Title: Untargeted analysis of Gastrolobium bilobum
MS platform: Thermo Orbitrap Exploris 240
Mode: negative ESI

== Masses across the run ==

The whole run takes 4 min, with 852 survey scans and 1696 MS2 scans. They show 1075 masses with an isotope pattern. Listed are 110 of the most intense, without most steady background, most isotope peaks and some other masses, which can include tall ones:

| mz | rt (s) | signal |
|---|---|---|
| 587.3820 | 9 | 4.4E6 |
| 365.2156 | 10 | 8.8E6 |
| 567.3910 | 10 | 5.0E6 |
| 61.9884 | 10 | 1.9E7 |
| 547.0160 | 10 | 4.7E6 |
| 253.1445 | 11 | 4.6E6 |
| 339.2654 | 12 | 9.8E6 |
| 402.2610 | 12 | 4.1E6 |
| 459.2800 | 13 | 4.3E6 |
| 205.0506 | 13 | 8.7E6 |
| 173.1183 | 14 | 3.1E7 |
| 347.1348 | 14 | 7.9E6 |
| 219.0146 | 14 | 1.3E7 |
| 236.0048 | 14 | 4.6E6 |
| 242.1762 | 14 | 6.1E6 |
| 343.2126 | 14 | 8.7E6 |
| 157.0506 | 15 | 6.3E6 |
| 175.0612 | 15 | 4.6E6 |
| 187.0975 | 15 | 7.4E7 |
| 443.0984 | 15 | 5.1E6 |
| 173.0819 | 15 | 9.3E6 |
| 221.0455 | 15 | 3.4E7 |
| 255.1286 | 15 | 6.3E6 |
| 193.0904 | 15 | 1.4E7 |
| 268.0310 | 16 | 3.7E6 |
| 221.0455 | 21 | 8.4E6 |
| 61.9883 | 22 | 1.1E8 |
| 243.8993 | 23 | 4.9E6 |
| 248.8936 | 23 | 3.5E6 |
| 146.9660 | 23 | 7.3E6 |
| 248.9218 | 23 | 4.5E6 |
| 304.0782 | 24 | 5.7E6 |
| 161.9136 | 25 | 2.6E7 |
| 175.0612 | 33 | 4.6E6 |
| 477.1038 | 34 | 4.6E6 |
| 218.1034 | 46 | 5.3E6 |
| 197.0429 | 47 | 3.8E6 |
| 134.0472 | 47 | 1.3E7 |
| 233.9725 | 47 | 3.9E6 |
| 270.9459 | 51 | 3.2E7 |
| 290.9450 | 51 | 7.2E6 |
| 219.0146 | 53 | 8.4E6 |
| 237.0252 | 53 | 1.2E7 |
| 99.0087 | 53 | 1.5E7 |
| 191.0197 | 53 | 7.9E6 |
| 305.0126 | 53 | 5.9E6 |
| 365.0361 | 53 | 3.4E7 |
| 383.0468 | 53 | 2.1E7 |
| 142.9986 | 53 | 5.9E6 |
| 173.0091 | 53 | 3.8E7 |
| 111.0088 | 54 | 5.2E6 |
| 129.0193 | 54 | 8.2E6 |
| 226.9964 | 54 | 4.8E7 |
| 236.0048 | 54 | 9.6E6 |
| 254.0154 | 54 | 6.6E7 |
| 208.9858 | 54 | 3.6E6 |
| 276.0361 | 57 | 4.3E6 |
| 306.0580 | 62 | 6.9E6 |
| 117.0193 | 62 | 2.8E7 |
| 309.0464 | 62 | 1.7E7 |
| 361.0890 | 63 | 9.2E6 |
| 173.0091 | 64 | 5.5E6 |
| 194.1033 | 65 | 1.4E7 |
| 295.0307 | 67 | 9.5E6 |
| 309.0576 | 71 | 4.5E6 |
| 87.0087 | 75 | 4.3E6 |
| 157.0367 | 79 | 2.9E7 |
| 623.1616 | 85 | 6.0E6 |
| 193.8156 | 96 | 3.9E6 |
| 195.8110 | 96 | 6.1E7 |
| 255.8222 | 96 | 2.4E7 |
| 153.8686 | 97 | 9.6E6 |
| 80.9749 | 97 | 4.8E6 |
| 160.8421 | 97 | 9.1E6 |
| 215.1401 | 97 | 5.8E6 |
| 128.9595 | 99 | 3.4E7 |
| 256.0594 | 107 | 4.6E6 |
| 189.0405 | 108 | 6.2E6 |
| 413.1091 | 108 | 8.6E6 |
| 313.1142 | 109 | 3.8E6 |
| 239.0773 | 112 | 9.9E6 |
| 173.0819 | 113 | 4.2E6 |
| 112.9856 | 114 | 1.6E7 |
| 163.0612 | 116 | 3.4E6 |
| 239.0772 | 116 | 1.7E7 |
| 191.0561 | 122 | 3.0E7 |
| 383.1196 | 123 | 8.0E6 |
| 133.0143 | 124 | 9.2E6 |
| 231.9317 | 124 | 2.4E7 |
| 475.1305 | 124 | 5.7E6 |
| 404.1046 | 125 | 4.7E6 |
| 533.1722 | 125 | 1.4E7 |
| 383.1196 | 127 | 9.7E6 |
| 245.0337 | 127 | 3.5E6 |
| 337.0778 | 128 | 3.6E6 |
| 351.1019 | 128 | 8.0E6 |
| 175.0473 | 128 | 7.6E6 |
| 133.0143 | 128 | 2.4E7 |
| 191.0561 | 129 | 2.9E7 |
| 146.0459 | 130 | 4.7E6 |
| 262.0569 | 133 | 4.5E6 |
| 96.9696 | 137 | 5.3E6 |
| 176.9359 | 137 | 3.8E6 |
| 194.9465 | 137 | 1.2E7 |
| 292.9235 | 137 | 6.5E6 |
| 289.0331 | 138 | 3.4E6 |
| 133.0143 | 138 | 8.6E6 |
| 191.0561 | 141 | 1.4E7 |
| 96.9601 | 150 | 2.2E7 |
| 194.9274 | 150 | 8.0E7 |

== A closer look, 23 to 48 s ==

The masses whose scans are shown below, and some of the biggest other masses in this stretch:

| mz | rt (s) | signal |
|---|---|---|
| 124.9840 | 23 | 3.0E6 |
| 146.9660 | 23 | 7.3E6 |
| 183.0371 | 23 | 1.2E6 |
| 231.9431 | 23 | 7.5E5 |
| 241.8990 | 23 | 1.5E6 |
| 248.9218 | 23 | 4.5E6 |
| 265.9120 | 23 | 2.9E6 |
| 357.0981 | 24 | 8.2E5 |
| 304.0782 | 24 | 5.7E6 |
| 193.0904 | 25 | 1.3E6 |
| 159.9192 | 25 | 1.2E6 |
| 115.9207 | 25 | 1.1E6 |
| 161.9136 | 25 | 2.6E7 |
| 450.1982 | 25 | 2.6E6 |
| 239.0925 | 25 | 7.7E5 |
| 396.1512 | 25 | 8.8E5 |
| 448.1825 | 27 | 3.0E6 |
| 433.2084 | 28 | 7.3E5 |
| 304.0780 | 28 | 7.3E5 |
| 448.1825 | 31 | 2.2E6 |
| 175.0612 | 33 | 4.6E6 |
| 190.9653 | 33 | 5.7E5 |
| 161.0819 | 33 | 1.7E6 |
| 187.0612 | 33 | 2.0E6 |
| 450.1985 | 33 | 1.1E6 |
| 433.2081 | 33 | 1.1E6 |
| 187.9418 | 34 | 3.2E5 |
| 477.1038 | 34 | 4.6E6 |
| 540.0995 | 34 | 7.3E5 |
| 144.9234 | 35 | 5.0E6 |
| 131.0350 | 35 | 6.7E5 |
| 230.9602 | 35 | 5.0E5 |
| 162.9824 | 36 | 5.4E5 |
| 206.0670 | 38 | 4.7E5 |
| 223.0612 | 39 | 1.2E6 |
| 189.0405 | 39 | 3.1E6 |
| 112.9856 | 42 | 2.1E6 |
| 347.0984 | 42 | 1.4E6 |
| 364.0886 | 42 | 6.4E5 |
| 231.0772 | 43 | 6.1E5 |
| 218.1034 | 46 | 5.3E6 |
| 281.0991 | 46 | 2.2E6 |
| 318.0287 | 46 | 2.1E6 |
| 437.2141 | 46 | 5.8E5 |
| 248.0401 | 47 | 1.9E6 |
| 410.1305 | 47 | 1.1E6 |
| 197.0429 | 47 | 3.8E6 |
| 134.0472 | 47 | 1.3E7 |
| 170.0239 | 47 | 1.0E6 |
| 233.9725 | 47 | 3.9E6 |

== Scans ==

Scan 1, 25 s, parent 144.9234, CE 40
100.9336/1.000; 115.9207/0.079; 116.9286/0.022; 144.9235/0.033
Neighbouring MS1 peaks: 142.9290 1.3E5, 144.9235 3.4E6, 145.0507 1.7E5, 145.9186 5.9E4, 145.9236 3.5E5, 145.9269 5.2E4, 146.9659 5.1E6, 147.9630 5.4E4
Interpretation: Likely inorganic or metal-containing ion. Confidence 0.80.

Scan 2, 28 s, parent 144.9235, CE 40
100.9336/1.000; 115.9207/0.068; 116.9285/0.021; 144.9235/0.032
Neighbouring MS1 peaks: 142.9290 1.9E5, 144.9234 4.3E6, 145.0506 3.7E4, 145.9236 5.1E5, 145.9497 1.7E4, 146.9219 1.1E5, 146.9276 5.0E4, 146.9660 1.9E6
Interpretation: Likely inorganic or metal-containing ion. Confidence 0.80.

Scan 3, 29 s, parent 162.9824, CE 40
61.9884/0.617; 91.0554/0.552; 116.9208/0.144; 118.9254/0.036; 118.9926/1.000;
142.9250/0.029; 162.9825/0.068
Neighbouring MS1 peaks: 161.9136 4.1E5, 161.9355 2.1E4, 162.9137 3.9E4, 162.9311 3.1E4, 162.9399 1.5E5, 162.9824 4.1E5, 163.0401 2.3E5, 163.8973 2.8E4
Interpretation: Neutral losses: CO2 to 118.9926. Tentative composition C3F5O2-. This scan alone may not settle the call. Much of the strong signal is not assigned to this ion. The spectrum may be mixed.

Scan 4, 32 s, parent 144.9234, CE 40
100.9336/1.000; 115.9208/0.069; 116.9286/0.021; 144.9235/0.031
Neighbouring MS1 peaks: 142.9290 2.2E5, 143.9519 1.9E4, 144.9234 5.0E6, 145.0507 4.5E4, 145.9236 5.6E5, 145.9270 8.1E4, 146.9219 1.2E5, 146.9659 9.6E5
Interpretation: Likely inorganic or metal-containing ion. Confidence 0.80.

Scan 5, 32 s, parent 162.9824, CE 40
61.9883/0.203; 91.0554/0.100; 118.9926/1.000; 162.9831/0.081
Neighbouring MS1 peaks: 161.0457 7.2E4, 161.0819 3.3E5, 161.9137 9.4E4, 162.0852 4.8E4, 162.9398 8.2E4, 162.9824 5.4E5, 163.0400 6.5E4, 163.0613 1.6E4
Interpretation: Neutral losses: CO2 to 118.9926. Tentative composition C3F5O2-. Confidence 0.85.

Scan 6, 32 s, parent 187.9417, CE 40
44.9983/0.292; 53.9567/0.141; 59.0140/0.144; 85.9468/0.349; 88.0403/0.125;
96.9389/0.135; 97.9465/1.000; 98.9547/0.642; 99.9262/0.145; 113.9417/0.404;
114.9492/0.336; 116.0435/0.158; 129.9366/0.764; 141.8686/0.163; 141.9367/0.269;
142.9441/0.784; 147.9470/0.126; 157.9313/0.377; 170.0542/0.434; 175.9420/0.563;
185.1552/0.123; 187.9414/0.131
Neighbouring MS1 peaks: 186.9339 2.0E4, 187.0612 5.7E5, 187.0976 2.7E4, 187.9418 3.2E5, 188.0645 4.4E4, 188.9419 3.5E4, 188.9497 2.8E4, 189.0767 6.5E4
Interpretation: Likely inorganic or metal-containing ion. Confidence 0.80.

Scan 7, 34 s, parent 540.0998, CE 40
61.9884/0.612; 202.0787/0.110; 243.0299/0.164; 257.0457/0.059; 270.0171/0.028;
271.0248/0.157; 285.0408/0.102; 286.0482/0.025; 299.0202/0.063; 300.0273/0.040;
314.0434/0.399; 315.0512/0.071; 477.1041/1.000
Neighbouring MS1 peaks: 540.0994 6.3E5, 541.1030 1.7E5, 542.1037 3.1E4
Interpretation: Level 4: C22H22NO15-.

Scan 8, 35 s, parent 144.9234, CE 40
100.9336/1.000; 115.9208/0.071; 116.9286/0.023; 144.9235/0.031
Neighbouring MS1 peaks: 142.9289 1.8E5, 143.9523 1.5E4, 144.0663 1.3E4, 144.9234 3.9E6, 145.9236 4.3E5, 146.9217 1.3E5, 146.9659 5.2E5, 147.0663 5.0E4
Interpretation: Likely inorganic or metal-containing ion. Confidence 0.80.

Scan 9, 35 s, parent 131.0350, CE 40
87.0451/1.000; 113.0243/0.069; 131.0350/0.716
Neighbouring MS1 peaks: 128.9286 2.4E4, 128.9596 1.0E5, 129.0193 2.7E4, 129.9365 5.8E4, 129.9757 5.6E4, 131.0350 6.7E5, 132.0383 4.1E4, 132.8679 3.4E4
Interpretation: Neutral losses: CO2 to 87.0451. Tentatively Glutaric acid, O=C(O)CCCC(=O)O (C5H8O4, [M-H]-). Confidence 0.65.
Ranked candidates for C5H8O4 [M-H]-: Glutaric acid, O=C(O)CCCC(=O)O (65%) | Methylsuccinic acid, CC(CC(=O)O)C(=O)O (4%) | 2-hydroxy-2-methyl-3-oxobutanoic acid, CC(=O)C(C)(O)C(=O)O (3%) | something else (28%)

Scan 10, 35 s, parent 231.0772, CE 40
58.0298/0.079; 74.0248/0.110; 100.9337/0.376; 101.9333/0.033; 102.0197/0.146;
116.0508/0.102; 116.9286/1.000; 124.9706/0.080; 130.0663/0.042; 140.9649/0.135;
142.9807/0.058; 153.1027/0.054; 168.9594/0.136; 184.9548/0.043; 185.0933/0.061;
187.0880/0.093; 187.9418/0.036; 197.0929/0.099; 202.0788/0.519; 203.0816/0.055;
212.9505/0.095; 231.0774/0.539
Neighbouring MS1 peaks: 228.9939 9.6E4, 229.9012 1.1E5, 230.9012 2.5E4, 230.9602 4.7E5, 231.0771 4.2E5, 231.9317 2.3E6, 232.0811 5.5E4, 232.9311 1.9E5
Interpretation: By mass alone: 116.0508 C8H6N-, 58.0298 C2H4NO-. The spectrum may be mixed.

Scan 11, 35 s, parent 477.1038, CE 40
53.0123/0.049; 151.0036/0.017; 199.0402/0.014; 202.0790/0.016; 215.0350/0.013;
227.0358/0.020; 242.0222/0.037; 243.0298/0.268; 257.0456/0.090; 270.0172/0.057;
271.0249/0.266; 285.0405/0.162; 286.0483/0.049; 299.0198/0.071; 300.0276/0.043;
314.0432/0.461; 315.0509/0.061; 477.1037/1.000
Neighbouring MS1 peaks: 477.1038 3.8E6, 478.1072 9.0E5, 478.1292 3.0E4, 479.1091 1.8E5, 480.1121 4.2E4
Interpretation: Neutral formula C22H22O12 ([M-H]-); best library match Isorhamnetin-3-O-glucoside, SMILES COc1cc(-c2oc3cc(O)cc(O)c3c(=O)c2OC2OC(CO)C(O)C(O)C2O)ccc1O. No standard was run, so an isomer is possible.

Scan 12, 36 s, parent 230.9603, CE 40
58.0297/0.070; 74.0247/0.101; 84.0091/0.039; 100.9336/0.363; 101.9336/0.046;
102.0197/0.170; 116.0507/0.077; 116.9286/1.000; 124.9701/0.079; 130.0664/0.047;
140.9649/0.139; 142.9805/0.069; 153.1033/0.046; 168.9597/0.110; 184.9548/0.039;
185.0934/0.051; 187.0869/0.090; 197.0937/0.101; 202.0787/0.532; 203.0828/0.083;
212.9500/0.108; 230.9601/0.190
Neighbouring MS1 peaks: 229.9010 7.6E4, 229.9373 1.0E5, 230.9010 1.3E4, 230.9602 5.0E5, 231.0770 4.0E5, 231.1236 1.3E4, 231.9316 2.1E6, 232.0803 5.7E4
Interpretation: Neutral losses: H2O to 212.9500.

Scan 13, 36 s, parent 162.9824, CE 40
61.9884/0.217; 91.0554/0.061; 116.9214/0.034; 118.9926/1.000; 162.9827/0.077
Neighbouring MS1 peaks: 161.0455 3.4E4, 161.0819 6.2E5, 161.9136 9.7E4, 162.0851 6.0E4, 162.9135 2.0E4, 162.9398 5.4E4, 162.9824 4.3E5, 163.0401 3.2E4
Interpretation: Neutral losses: CO2 to 118.9926. Tentative composition C3F5O2-. Confidence 0.85.

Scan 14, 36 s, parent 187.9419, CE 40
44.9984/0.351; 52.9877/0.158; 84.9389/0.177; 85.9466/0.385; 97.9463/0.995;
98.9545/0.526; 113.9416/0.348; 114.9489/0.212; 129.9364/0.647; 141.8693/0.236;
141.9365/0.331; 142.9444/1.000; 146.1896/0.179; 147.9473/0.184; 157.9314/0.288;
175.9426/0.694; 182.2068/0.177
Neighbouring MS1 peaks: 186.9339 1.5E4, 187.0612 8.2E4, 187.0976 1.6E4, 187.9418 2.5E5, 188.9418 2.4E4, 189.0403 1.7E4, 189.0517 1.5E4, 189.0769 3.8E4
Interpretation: Likely inorganic or metal-containing ion. Confidence 0.80.

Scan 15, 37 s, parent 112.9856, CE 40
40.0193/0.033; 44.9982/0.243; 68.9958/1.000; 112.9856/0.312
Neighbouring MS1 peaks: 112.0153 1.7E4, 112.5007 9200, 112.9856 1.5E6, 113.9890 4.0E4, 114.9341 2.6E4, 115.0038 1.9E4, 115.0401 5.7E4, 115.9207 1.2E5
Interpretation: Neutral losses: CO2 to 68.9958. Likely Trifluoroacetic acid, O=C(O)C(F)(F)F (C2HF3O2, [M-H]-). Confidence 0.82. Likely class: Carboxylic acids and derivatives.
Ranked candidates for C2HF3O2 [M-H]-: Trifluoroacetic acid, O=C(O)C(F)(F)F (82%) | something else (18%)

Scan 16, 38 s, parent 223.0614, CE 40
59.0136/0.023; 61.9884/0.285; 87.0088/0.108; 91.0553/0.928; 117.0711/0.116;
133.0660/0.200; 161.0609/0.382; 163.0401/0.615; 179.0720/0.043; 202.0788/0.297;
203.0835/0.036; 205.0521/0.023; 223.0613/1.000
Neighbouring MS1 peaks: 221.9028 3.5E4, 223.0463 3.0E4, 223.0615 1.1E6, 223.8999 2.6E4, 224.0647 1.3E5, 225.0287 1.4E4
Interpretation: Ion formula C11H11O5-; adduct and structure open. Confidence 1.00.

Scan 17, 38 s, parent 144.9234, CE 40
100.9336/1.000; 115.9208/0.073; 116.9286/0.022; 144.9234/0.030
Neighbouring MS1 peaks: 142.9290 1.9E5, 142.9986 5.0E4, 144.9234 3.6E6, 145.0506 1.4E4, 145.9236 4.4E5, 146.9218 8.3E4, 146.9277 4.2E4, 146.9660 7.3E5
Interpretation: Likely inorganic or metal-containing ion. Confidence 0.80.

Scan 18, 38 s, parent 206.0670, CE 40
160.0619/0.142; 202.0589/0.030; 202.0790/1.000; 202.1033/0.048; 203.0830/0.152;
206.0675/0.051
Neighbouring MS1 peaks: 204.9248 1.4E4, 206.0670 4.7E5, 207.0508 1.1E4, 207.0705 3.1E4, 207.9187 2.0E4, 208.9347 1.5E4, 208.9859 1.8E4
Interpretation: Neutral losses: CH2O2 to 160.0619. By mass alone: 160.0619 C6H10NO4-.

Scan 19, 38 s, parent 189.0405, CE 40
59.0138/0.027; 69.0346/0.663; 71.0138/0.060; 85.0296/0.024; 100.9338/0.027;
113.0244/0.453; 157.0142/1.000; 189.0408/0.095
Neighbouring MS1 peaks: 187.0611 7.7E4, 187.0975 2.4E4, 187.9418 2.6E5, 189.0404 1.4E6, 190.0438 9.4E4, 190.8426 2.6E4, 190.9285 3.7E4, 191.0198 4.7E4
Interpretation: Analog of Tricarballylic acid (O=C(O)CC(CC(=O)O)C(=O)O); mass difference +14.0157, +CH2. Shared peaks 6, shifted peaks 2. Likely C7H10O6, observed as [M-H]-. Likely change: one more CH2 (methylated form or homolog). Treat the relationship as a lead only.

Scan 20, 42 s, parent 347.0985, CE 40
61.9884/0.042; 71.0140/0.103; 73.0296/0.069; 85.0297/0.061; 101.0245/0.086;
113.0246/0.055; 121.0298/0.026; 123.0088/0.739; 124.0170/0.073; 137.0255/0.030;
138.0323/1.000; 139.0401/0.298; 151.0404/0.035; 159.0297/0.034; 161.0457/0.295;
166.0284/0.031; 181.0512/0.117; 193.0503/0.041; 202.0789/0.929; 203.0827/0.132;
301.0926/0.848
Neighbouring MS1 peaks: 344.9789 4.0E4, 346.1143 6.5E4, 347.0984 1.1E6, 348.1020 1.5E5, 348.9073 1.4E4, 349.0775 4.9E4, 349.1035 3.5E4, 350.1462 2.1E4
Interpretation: Ion formula C14H19O10-; adduct and structure open. Confidence 1.00. Likely class: Organooxygen compounds.

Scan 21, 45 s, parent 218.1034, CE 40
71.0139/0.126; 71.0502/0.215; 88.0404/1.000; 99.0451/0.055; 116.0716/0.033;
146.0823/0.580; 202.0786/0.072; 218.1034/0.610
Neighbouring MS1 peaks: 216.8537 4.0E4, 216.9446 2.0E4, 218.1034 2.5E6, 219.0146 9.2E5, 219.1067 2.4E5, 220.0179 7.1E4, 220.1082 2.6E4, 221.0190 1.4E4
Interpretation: Level 2: pantothenic acid | C9H17NO5 | [M-H]- | CC(C)(CO)C(O)C(=O)NCCC(=O)O

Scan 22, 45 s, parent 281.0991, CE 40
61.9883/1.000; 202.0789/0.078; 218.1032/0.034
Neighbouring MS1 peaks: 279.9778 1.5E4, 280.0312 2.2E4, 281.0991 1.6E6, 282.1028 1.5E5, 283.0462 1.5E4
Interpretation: Appears at about the same time as scan 21, and together they fit one molecule, C9H17NO5, as [M-H]- there and [M+NO3]- here. So this ion is probably C9H17N2O8-.

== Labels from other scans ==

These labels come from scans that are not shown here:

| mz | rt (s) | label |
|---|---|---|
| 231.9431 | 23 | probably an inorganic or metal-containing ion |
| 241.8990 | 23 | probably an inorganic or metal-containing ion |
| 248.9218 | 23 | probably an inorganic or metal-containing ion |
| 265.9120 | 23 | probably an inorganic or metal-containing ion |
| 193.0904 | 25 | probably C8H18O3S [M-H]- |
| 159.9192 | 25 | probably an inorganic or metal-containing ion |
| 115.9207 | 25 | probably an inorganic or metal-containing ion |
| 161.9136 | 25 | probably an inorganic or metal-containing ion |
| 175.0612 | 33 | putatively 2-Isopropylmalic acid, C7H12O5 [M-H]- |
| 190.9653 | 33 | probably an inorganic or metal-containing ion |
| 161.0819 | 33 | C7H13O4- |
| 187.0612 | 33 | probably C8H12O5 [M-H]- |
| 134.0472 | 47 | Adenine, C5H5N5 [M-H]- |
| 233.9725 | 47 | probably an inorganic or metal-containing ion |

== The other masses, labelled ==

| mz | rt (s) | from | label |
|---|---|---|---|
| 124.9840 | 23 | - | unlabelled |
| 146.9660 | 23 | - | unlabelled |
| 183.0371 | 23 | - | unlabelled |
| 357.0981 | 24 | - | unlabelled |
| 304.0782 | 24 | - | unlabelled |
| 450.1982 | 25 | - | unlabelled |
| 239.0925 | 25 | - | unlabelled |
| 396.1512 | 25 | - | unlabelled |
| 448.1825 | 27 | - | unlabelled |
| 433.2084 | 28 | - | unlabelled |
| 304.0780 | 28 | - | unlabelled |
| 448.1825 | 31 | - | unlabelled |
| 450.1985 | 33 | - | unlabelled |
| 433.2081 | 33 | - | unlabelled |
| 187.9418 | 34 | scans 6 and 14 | probably an inorganic or metal-containing ion |
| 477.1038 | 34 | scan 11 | putatively Isorhamnetin-3-O-glucoside or an isomer, C22H22O12 [M-H]- |
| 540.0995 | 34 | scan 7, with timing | probably [M+NO3]- of the molecule that gives 477.1038 (putatively Isorhamnetin-3-O-glucoside or an isomer) |
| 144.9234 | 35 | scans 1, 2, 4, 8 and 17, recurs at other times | probably an inorganic or metal-containing ion (perhaps background, or a peak's tail) |
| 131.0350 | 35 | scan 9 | tentatively Glutaric acid, C5H8O4 [M-H]- |
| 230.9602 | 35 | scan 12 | unlabelled |
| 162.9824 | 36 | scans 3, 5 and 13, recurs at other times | tentatively C3F5O2- (the spectrum may be mixed) (perhaps background, or a peak's tail) |
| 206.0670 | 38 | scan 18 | unlabelled |
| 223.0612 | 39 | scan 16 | C11H11O5- |
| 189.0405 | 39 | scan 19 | probably C7H10O6 [M-H]- |
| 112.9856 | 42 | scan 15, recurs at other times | likely Trifluoroacetic acid, C2HF3O2 [M-H]-, usually a lab contaminant (perhaps background, or a peak's tail) |
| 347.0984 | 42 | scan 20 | C14H19O10- |
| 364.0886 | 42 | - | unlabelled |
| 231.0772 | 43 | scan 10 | unlabelled |
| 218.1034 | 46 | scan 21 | putatively pantothenic acid, C9H17NO5 [M-H]- |
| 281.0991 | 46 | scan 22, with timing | probably [M+NO3]- of the molecule that gives 218.1034 (putatively pantothenic acid) |
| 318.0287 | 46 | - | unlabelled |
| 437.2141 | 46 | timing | probably [2M-H]- of the molecule that gives 218.1034 (putatively pantothenic acid) |
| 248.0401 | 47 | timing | probably [M+CF3COO]- of the molecule that gives 134.0472 (Adenine) |
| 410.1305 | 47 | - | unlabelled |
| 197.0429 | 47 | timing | probably [M+NO3]- of the molecule that gives 134.0472 (Adenine) |
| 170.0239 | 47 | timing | probably [M+Cl]- of the molecule that gives 134.0472 (Adenine) |

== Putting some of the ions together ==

- At 34 s, 2 masses probably come from one molecule, putatively Isorhamnetin-3-O-glucoside or an isomer (C22H22O12): 477.1038 [M-H]- and 540.0995 [M+NO3]-.
- At 46 s, 3 masses probably come from one molecule, putatively pantothenic acid (C9H17NO5): 218.1034 [M-H]-, 281.0991 [M+NO3]- and 437.2141 [2M-H]-.
- At 47 s, 4 masses probably come from one molecule, Adenine (C5H5N5): 134.0472 [M-H]-, 170.0239 [M+Cl]-, 197.0429 [M+NO3]- and 248.0401 [M+CF3COO]-.